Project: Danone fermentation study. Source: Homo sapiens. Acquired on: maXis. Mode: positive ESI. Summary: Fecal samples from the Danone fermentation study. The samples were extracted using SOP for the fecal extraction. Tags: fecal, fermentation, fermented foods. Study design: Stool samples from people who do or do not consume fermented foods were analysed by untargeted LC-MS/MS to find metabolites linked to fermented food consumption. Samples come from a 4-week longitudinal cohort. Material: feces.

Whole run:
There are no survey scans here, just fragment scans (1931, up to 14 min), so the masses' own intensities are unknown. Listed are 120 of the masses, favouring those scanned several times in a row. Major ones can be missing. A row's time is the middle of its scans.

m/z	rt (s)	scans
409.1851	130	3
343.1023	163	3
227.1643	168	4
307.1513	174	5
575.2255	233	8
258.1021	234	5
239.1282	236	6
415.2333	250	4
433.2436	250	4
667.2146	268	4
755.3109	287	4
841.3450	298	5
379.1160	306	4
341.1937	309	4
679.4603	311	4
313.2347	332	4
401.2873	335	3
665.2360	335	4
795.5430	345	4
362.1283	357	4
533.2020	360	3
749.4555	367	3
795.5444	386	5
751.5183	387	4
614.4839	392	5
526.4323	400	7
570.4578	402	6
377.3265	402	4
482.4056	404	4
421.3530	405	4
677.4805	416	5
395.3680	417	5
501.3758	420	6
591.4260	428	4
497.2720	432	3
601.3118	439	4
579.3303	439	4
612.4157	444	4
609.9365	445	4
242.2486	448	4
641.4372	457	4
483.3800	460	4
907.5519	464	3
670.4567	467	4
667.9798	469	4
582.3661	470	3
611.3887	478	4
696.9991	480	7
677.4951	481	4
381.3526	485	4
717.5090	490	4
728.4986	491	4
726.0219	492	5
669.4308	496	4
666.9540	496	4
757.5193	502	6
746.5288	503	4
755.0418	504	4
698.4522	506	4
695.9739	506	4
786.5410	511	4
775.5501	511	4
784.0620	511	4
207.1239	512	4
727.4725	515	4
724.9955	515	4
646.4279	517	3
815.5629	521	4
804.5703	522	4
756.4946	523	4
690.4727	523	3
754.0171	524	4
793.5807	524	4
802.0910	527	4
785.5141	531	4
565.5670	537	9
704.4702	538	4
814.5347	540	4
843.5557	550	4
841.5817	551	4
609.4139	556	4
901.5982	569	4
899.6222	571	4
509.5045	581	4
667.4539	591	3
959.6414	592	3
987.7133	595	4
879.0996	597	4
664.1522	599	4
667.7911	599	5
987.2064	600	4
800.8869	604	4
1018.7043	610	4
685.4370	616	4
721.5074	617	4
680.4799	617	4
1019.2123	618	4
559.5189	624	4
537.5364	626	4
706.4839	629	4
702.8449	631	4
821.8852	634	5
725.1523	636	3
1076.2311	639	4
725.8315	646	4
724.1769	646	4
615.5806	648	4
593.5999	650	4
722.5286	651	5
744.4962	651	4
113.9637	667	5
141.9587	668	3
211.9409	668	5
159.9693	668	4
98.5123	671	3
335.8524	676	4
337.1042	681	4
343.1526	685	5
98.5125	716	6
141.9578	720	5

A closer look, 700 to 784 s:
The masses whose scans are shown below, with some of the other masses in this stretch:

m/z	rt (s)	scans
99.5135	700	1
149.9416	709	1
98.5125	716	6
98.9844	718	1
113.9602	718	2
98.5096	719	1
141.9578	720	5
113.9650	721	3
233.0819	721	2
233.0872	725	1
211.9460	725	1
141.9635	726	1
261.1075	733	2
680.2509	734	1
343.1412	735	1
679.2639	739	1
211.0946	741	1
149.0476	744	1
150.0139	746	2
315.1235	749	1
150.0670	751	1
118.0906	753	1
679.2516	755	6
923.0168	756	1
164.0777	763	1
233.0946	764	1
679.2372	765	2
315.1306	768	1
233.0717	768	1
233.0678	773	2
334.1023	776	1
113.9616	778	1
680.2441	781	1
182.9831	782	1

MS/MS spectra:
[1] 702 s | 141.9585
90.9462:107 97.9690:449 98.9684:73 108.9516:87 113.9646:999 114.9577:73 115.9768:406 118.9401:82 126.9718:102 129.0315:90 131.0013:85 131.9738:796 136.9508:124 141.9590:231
Reads as inorganic or metal-containing ion. Confidence 0.80.

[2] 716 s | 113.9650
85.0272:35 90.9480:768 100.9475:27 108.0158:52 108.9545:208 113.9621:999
Reads as inorganic or metal-containing ion. Confidence 0.80.

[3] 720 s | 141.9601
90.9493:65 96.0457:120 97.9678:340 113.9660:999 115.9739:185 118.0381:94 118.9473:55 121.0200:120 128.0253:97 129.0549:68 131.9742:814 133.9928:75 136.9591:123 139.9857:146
Reads as inorganic or metal-containing ion. Confidence 0.80.

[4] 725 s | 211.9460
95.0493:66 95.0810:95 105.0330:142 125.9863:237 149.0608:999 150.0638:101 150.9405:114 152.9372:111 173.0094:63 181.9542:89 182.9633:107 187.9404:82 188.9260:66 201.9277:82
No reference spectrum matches. No formula scored well.

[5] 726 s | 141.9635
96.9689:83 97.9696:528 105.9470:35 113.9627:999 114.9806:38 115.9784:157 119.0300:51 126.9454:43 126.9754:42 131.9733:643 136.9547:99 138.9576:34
Reads as inorganic or metal-containing ion. Confidence 0.80.

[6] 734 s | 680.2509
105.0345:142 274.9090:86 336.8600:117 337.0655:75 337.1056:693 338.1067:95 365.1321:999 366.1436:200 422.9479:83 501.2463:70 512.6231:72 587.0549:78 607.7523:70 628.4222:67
Tentative composition C35H35N8O5S+. What was isolated is the M+1 isotope of that ion. Confidence 0.57.

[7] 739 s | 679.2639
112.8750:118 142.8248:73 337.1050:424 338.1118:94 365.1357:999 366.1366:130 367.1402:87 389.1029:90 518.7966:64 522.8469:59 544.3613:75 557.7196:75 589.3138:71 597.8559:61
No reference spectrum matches. Ranked ion formulas (unconfirmed): C39H39N2O9+, score 0.12.

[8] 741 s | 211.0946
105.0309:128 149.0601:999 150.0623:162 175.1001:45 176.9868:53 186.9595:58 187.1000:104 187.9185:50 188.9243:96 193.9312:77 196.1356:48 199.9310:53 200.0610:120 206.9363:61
Tentative composition C9H16NaO4+. This scan alone may not settle the call.

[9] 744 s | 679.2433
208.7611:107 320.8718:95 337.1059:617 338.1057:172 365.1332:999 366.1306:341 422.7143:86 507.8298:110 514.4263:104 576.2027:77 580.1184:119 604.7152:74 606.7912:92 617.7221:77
C35H35N8O5S+; most likely C35H34N8O5S as [M+H]+. No structure assigned. Confidence 0.74.
Structure candidates for C35H34N8O5S [M+H]+, most likely first:
- [C-]#[N+]C(=Cc1cc2c(s1)-c1ccc(N(C)CCOC(=O)NCc3ccc(COc4nc(N)nc5nc[nH]c45)cc3)cc1C2(C)C)C(=O)OC, p=0.21
- COC(=O)C(C#N)=Cc1cc2c(s1)-c1ccc(N(C)CCOC(=O)NCc3ccc(COc4nc(N)nc5nc[nH]c45)cc3)cc1C2(C)C, p=0.10
- none of these, p=0.69

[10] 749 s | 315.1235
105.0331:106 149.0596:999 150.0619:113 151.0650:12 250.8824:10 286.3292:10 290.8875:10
Likely Diethylene glycol dibenzoate, O=C(OCCOCCOC(=O)c1ccccc1)c1ccccc1 or a close isomer (C18H18O5, [M+H]+). Confidence 0.89.
Peak assignments:
- 149.0596 = C9H9O2+ loss of C9H10O3
- 105.0331 = C7H5O+
Structure candidates for C18H18O5 [M+H]+, most likely first:
- Diethylene glycol dibenzoate, O=C(OCCOCCOC(=O)c1ccccc1)c1ccccc1, p=0.42
- none of these, p=0.58

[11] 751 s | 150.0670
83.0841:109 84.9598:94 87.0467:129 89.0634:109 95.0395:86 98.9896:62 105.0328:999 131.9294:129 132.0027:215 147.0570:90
Tentative composition C7H8N3O+. This scan alone may not settle the call.

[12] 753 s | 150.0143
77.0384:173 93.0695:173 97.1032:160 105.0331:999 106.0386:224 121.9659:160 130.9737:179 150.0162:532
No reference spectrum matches. No formula scored well. By mass alone: 77.0384 C6H5+.

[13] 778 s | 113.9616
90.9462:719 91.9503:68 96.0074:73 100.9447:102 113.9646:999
Reads as inorganic or metal-containing ion. Confidence 0.80.

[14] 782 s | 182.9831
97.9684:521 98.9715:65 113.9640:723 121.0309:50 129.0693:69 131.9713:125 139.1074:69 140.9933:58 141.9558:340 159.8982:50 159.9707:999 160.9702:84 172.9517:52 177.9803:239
Reads as inorganic or metal-containing ion. Confidence 0.80.

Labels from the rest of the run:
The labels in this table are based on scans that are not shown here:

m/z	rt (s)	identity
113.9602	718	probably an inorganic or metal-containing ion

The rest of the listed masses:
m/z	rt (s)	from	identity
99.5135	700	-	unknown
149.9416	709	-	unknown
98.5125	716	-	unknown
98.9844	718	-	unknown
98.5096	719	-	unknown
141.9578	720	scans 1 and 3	probably an inorganic or metal-containing ion
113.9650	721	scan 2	probably an inorganic or metal-containing ion
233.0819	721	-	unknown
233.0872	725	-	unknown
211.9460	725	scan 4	unknown
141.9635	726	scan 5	probably an inorganic or metal-containing ion
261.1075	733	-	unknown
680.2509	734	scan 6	perhaps an isotope peak of C35H35N8O5S+
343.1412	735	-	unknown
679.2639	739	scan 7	unknown
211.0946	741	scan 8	tentatively C9H16NaO4+
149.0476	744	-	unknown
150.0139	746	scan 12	unknown
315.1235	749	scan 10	likely Diethylene glycol dibenzoate or an isomer, C18H18O5 [M+H]+, usually a lab contaminant
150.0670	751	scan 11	tentatively C7H8N3O+
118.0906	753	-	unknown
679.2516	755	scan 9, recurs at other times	probably C35H34N8O5S [M+H]+ (perhaps background, or a peak's tail)
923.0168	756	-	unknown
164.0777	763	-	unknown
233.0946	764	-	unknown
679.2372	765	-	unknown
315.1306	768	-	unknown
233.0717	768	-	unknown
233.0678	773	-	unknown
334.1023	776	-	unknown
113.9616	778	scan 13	probably an inorganic or metal-containing ion
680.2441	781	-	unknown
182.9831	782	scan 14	probably an inorganic or metal-containing ion